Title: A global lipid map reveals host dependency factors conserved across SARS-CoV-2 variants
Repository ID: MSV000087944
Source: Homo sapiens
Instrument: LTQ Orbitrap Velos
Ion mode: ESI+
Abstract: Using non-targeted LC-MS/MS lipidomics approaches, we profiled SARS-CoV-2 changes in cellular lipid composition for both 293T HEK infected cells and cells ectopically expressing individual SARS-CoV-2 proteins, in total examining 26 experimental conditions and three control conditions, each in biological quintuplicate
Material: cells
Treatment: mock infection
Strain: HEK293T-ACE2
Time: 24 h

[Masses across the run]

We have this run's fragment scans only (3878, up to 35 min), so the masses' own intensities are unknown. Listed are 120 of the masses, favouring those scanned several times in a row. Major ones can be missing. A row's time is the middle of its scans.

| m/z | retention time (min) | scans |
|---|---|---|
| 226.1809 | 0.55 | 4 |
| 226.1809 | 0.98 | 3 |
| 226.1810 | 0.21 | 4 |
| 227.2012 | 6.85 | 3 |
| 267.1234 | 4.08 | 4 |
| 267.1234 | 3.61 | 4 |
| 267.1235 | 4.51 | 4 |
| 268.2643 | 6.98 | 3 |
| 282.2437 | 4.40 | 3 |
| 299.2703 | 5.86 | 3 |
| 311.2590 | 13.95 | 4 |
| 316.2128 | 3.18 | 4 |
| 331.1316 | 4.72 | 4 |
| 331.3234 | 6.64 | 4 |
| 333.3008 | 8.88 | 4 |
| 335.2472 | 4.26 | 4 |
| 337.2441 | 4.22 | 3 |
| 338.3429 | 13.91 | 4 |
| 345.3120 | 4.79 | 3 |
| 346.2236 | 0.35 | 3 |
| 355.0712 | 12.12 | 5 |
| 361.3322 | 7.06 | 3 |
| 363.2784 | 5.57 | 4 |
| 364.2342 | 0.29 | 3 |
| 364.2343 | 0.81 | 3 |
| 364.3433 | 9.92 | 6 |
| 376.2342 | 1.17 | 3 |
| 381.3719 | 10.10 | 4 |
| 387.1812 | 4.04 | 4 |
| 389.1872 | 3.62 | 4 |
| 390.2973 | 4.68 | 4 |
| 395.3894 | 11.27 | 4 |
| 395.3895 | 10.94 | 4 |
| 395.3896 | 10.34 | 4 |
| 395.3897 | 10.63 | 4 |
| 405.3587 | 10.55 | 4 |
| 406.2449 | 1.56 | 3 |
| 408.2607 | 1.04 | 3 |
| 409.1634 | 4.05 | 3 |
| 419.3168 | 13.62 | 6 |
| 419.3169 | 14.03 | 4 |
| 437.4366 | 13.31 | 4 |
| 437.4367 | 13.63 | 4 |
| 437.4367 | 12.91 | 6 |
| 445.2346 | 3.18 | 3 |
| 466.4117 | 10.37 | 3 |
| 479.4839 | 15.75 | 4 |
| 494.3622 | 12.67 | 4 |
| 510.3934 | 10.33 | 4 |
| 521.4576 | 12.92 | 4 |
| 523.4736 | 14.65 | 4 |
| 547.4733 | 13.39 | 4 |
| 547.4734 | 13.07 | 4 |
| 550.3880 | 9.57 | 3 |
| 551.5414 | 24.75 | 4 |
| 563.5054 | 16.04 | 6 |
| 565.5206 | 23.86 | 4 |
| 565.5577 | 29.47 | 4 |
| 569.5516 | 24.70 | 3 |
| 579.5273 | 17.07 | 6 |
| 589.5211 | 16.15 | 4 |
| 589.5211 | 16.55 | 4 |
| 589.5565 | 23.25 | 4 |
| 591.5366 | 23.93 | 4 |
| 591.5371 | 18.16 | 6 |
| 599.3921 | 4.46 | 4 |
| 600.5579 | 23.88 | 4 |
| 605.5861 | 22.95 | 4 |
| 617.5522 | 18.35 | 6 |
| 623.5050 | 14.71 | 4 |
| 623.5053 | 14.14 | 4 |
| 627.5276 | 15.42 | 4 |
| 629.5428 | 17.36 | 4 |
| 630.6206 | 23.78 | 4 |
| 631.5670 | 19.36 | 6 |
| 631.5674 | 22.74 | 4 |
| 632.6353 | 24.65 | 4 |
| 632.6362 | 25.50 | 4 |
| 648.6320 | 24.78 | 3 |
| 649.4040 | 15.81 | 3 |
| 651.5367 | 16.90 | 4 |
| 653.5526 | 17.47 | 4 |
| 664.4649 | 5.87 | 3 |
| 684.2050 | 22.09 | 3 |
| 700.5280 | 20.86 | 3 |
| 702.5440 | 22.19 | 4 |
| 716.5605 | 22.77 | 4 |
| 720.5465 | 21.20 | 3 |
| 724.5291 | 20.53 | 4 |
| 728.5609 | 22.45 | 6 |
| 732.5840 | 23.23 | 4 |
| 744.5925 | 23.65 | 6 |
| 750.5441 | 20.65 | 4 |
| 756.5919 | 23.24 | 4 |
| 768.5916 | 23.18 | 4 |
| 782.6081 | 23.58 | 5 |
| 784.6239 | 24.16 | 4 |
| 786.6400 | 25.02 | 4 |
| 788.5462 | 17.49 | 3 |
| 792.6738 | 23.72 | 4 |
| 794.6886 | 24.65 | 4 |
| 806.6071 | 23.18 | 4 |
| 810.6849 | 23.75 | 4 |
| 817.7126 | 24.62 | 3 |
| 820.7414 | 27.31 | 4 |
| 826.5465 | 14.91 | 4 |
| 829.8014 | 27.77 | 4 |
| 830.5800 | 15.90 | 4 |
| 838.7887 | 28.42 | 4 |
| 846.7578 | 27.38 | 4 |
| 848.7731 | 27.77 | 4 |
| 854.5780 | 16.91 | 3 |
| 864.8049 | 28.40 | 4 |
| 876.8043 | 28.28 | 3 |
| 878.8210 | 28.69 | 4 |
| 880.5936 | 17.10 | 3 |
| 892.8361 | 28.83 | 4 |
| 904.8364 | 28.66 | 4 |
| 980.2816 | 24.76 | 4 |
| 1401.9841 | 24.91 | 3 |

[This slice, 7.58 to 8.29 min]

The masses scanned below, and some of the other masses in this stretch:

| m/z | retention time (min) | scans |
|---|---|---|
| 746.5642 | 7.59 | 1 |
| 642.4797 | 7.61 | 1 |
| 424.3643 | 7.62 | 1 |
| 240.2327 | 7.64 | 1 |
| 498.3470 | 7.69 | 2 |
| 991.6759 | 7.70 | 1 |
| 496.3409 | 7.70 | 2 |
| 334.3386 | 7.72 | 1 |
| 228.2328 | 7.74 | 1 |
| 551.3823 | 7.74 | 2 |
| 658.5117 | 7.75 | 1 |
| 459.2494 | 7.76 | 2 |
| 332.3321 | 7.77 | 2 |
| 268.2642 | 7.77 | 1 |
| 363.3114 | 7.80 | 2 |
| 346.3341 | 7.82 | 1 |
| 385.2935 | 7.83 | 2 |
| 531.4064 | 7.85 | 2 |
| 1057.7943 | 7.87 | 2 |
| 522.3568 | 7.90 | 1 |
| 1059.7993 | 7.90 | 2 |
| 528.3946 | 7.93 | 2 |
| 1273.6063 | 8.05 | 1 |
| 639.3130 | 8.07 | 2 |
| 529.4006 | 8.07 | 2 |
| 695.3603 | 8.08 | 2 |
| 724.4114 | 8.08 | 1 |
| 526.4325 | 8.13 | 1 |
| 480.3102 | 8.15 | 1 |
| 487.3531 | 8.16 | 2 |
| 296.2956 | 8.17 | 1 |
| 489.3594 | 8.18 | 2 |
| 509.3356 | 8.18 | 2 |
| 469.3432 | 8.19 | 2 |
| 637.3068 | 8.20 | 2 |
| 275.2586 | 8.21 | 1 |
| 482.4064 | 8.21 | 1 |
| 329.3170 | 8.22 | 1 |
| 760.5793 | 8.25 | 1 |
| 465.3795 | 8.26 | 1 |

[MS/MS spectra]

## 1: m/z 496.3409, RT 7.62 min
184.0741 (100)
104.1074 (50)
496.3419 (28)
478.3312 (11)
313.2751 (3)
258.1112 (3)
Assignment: [M+H]+ of LPC 16:0, C24H50NO7P (rule-based lipid annotation). Branching and the place of the chain on the backbone are not determined.
Peak formulas, by exact mass:
m/z 104.1074 C5H14NO+
m/z 184.0741 C5H15NO4P+
m/z 478.3312 C24H49NO6P+ loss of H2O
m/z 496.3419 precursor

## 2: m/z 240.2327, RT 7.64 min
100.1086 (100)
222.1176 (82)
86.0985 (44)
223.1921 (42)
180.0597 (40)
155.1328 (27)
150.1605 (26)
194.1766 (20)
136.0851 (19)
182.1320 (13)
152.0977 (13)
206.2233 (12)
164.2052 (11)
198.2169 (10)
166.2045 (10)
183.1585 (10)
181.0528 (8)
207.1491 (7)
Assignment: Best ion formula, uncertain: C15H30NO+. A better scan would help confirm this. Much of the strong signal is not assigned to this ion.

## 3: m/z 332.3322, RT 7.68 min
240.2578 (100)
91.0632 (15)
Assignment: Best ion formula, uncertain: C23H42N+. Much of the strong signal is not assigned to this ion.

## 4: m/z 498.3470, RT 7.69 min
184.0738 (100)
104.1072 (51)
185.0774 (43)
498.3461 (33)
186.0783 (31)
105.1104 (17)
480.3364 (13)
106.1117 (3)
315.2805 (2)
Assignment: Best ion formula, uncertain: C24H51NO7P+. The selected precursor is its M+2 isotope peak.

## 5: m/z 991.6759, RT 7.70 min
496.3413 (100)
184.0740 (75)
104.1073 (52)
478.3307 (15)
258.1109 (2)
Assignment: Comes out with scan 1, and together they fit one molecule, C24H50NO7P, as [M+H]+ there and [2M+H]+ here. So this ion is probably C48H101N2O14P2+.
Peak formulas, by exact mass:
m/z 104.1073 C5H14NO+
m/z 184.0740 C5H15NO4P+
m/z 478.3307 C24H49NO6P+
m/z 496.3413 C24H51NO7P+

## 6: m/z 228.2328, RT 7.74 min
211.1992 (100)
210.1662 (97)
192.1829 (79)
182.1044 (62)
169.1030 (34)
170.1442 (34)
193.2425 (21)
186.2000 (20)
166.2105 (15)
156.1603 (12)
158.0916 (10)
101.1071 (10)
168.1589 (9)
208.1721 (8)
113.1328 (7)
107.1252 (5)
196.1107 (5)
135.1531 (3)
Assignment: Best ion formula, uncertain: C14H30NO+. A better scan would help confirm this. Much of the strong signal is not assigned to this ion.

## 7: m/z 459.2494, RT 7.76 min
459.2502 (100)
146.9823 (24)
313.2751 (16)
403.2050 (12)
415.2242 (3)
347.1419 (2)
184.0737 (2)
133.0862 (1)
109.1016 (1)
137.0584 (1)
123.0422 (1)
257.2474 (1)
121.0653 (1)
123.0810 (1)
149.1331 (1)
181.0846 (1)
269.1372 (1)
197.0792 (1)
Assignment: C21H41NaO7P+; most likely C21H41O7P as [M+Na]+. No structure assigned. Likely class: Glycerophospholipids.
Candidates for C21H41O7P [M+Na]+, with the chance of each:
C=COP(=O)(O)OCC(O)COC(=O)CCCCCCCCCCCCCCC 0.25
CCCCCCCCCCCCCCCC(=O)OCC(O)COP1(=O)OCCO1 (in silico) 0.10
other 0.65
Peak formulas, by exact mass:
m/z 133.0862 C6H13O3+
m/z 146.9823 C2H5NaO4P+
m/z 313.2751 C19H37O3+ loss of C2H4NaO4P
m/z 415.2242 C19H37NaO6P+ loss of C2H4O
m/z 459.2502 precursor

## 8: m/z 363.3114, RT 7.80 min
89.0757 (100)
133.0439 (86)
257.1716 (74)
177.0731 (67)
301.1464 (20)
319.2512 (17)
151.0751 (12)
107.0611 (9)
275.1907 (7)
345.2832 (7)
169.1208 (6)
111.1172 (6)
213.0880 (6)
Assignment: The ion is C20H43O5+. A better scan would help confirm this. Much of the strong signal is not assigned to this ion.

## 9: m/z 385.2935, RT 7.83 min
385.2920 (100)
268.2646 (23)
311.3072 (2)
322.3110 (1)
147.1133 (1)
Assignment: The ion is C20H42NaO5+. This ion alone may not settle the call.

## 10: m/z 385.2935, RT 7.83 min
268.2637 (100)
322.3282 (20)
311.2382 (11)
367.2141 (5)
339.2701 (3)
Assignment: The ion is C20H42NaO5+. This ion alone may not settle the call. Much of the strong signal is not assigned to this ion.

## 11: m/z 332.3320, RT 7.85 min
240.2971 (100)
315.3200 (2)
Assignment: Best ion formula, uncertain: C23H42N+. Much of the strong signal is not assigned to this ion.

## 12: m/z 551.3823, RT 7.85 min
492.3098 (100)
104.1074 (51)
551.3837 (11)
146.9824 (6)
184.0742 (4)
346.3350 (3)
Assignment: Best ion formula, uncertain: C32H52N2NaO4+. This ion alone may not settle the call.
Peak formulas, by exact mass:
m/z 104.1074 C5H14NO+
m/z 492.3098 C29H43NNaO4+ loss of C3H9N
m/z 551.3837 precursor

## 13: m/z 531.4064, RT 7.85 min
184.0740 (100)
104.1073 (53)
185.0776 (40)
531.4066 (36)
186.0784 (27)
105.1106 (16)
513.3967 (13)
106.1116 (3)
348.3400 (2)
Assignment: Mass differences fit H2O to 513.3967. Small ions: 104.1073 C5H14NO+.

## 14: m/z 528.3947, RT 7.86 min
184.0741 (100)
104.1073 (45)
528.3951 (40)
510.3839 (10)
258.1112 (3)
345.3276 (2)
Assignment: Small ions: 104.1073 C5H14NO+. Formula candidates: C28H55N3O4P+, score 0.10.

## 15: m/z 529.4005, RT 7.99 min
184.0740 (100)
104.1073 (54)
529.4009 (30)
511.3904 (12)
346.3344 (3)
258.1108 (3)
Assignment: Mass differences fit H2O to 511.3904. Formula candidates: C32H53N2O4+, score 0.59; C25H58N2O7P+, score 0.37. If right, neutral C32H52N2O4, [M+H]+. Assuming C32H53N2O4+: assigned ions: 511.3904 C32H51N2O3+, 104.1073 C5H14NO+.

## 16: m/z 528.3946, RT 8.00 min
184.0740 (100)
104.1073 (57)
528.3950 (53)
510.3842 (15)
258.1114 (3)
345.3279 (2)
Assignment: Mass differences fit H2O to 510.3842. Small ions: 104.1073 C5H14NO+. Formula candidates: C28H55N3O4P+, score 0.11.

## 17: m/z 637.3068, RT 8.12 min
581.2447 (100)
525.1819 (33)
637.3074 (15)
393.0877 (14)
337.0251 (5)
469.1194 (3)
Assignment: Mass differences fit C4H8 to 581.2447. Formula candidates: C27H50NaO15+, score 0.69; C29H49O15+, score 0.20. If right, neutral C27H50O15, [M+Na]+. Assuming C27H50NaO15+: assigned ions: 581.2447 C23H42NaO15+, 525.1819 C19H34NaO15+, 393.0877 C11H21O15+.

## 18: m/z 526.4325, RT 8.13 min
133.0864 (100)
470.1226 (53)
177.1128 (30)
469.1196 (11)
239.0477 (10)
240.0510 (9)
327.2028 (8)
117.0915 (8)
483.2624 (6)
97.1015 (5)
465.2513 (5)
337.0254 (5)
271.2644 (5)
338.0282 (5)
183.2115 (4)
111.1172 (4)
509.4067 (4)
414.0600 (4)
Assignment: C27H60NO8+; most likely C27H56O8 as [M+NH4]+. No structure assigned.
Candidates for C27H56O8 [M+NH4]+, with the chance of each:
CCCCCCCCCCCCCOCCOCCOCCOCCOCCOCCOCCO 0.23
CC(C)CCCCCCCCCCOCCOCCOCCOCCOCCOCCOCCO 0.10
other 0.67
Peak formulas, by exact mass:
m/z 97.1015 C7H13+
m/z 111.1172 C8H15+
m/z 117.0915 C6H13O2+
m/z 183.2115 C13H27+
m/z 271.2644 C17H35O2+
m/z 327.2028 C14H31O8+ loss of C13H29N

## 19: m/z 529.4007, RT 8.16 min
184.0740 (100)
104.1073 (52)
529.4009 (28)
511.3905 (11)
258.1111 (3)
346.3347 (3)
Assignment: Mass differences fit H2O to 511.3905. Formula candidates: C32H53N2O4+, score 0.69; C25H58N2O7P+, score 0.28. If right, neutral C32H52N2O4, [M+H]+. Assuming C32H53N2O4+: fragments: 511.3905 C32H51N2O3+, 104.1073 C5H14NO+.

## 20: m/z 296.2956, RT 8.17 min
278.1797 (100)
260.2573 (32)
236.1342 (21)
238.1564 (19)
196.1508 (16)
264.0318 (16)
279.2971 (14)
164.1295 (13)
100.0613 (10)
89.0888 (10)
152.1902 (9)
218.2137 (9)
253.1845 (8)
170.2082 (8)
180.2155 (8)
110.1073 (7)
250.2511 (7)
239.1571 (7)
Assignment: Best ion formula, uncertain: C19H38NO+. A better scan would help confirm this. Much of the strong signal is not assigned to this ion.

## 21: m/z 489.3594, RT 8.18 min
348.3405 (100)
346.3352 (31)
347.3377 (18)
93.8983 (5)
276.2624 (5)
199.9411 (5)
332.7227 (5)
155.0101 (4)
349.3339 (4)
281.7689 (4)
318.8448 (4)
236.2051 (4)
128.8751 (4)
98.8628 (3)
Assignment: The ion is C30H49O5+. A better scan would help confirm this.
Candidates for C30H48O5 [M+H]+, with the chance of each:
bayogenin, CC1(C)CCC2(C(=O)O)CCC3(C)C(=CCC4C5(C)CC(O)C(O)C(C)(CO)C5CCC43C)C2C1 0.11
other 0.89

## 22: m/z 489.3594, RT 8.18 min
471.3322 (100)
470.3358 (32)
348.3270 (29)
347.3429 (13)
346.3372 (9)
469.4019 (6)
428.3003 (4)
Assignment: The ion is C30H49O5+. A better scan would help confirm this. Much of the strong signal is not assigned to this ion.

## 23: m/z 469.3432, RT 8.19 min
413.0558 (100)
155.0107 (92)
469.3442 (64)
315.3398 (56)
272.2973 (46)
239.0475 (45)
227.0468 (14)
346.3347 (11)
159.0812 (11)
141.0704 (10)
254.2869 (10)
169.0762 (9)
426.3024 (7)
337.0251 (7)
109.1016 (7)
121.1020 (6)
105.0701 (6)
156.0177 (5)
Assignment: Small ions: 141.0704 C11H9+, 121.1020 C9H13+, 109.1016 C8H13+, 105.0701 C8H9+.

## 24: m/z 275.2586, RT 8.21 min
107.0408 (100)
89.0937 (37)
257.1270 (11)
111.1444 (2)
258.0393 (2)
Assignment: Best ion formula, uncertain: C16H35O3+. A better scan would help confirm this. Much of the strong signal is not assigned to this ion.

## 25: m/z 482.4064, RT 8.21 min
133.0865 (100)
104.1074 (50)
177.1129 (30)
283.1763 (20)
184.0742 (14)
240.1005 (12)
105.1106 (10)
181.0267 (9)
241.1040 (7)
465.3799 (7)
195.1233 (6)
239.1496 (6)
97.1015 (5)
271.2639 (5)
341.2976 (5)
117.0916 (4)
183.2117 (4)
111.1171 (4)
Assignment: Best ion formula, uncertain: C25H56NO7+. A better scan would help confirm this.
Peak formulas, by exact mass:
m/z 97.1015 C7H13+
m/z 117.0916 C6H13O2+
m/z 195.1233 C8H19O5+
m/z 239.1496 C10H23O6+
m/z 283.1763 C12H27O7+ loss of C13H29N
m/z 465.3799 C25H53O7+ loss of NH3

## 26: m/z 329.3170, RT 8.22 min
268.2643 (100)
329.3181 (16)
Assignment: The ion is C19H41N2O2+. A better scan would help confirm this.
Candidates for C19H40N2O2 [M+H]+, with the chance of each:
N,N-dimethyl-3-(tetradecanoylamino)propan-1-amine oxide, CCCCCCCCCCCCCC(=O)NCCC[N+](C)(C)[O-] 0.28
other 0.72
Peak formulas, by exact mass:
m/z 268.2643 C17H34NO+ loss of C2H7NO
m/z 329.3181 precursor

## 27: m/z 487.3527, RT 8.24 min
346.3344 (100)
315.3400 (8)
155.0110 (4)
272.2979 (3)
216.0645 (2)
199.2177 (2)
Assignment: Mass differences fit C2H8NO4P to 346.3344. Formula candidates: C27H48N2NaO4+, score 0.08.

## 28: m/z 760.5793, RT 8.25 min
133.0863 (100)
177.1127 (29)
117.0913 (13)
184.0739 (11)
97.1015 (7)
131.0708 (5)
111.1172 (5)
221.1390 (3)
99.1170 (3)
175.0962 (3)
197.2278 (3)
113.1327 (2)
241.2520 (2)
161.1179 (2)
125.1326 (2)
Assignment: [M+NH4]+ of C38H78O13; a weak lead is CCCCCCCCCCCCCCOCCOCCOCCOCCOCCOCCOCCOCCOCCOCCOCCOCCO or something close to it. Likely class: Organooxygen compounds.
Peak formulas, by exact mass:
m/z 97.1015 C7H13+
m/z 111.1172 C8H15+
m/z 117.0913 C6H13O2+
m/z 131.0708 C6H11O3+
m/z 133.0863 C6H13O3+
m/z 177.1127 C8H17O4+

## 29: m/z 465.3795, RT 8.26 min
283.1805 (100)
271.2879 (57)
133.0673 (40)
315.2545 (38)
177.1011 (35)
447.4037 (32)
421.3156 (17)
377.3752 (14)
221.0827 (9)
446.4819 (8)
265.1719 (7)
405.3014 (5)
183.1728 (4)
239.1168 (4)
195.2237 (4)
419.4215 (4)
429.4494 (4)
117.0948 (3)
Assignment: The ion is C25H53O7+. A better scan would help confirm this. Much of the strong signal is not assigned to this ion.

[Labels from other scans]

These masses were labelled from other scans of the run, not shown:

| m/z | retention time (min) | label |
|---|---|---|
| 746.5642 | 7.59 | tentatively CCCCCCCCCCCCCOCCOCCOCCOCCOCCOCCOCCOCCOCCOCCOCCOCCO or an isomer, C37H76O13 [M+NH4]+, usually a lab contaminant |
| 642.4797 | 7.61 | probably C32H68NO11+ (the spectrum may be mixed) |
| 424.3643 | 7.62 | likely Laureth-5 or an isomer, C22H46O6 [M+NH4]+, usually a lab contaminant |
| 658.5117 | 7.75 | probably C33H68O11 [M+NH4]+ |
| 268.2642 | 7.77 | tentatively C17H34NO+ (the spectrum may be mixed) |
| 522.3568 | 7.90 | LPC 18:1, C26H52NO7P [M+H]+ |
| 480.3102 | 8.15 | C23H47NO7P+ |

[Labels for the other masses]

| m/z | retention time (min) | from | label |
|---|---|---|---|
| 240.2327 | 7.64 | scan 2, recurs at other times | tentatively C15H30NO+ (the spectrum may be mixed) (perhaps background, or a peak's tail) |
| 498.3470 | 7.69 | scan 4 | perhaps an isotope peak of C24H51NO7P+ |
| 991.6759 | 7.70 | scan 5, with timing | probably [2M+H]+ of the molecule that gives 496.3409 (LPC 16:0) |
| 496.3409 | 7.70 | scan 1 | LPC 16:0, C24H50NO7P [M+H]+ |
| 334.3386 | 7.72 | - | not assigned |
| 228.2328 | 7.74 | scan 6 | tentatively C14H30NO+ (the spectrum may be mixed) |
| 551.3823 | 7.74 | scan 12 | tentatively C32H52N2NaO4+ |
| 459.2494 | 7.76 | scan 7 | probably C21H41O7P [M+Na]+ |
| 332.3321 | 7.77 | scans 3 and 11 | tentatively C23H42N+ (the spectrum may be mixed) |
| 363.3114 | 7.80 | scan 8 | probably C20H43O5+ (the spectrum may be mixed) |
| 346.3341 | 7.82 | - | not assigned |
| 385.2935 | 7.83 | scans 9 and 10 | probably C20H42NaO5+ |
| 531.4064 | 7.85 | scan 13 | not assigned |
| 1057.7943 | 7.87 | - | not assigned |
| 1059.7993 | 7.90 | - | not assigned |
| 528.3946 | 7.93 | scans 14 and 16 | not assigned |
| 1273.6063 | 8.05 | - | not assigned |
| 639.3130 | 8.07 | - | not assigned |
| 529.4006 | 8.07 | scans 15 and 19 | not assigned |
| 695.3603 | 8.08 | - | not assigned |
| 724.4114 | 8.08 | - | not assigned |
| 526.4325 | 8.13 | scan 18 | probably C27H56O8 [M+NH4]+ |
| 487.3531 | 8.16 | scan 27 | not assigned |
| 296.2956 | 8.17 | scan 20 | tentatively C19H38NO+ (the spectrum may be mixed) |
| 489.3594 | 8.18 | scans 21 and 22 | probably C30H49O5+ |
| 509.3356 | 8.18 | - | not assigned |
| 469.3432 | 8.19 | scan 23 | not assigned |
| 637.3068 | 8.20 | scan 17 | not assigned |
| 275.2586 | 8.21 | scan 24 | tentatively C16H35O3+ (the spectrum may be mixed) |
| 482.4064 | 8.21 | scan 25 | tentatively C25H56NO7+ |
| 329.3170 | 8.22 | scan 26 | probably C19H41N2O2+ |
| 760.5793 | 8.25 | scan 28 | tentatively CCCCCCCCCCCCCCOCCOCCOCCOCCOCCOCCOCCOCCOCCOCCOCCOCCO or an isomer, C38H78O13 [M+NH4]+, usually a lab contaminant |
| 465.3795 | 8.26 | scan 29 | probably C25H53O7+ (the spectrum may be mixed), in a PEG-type series, so probably a contaminant |

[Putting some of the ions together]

- At 7.70 min, 2 masses probably come from one molecule, LPC 16:0 (C24H50NO7P): 496.3409 [M+H]+ and 991.6759 [2M+H]+.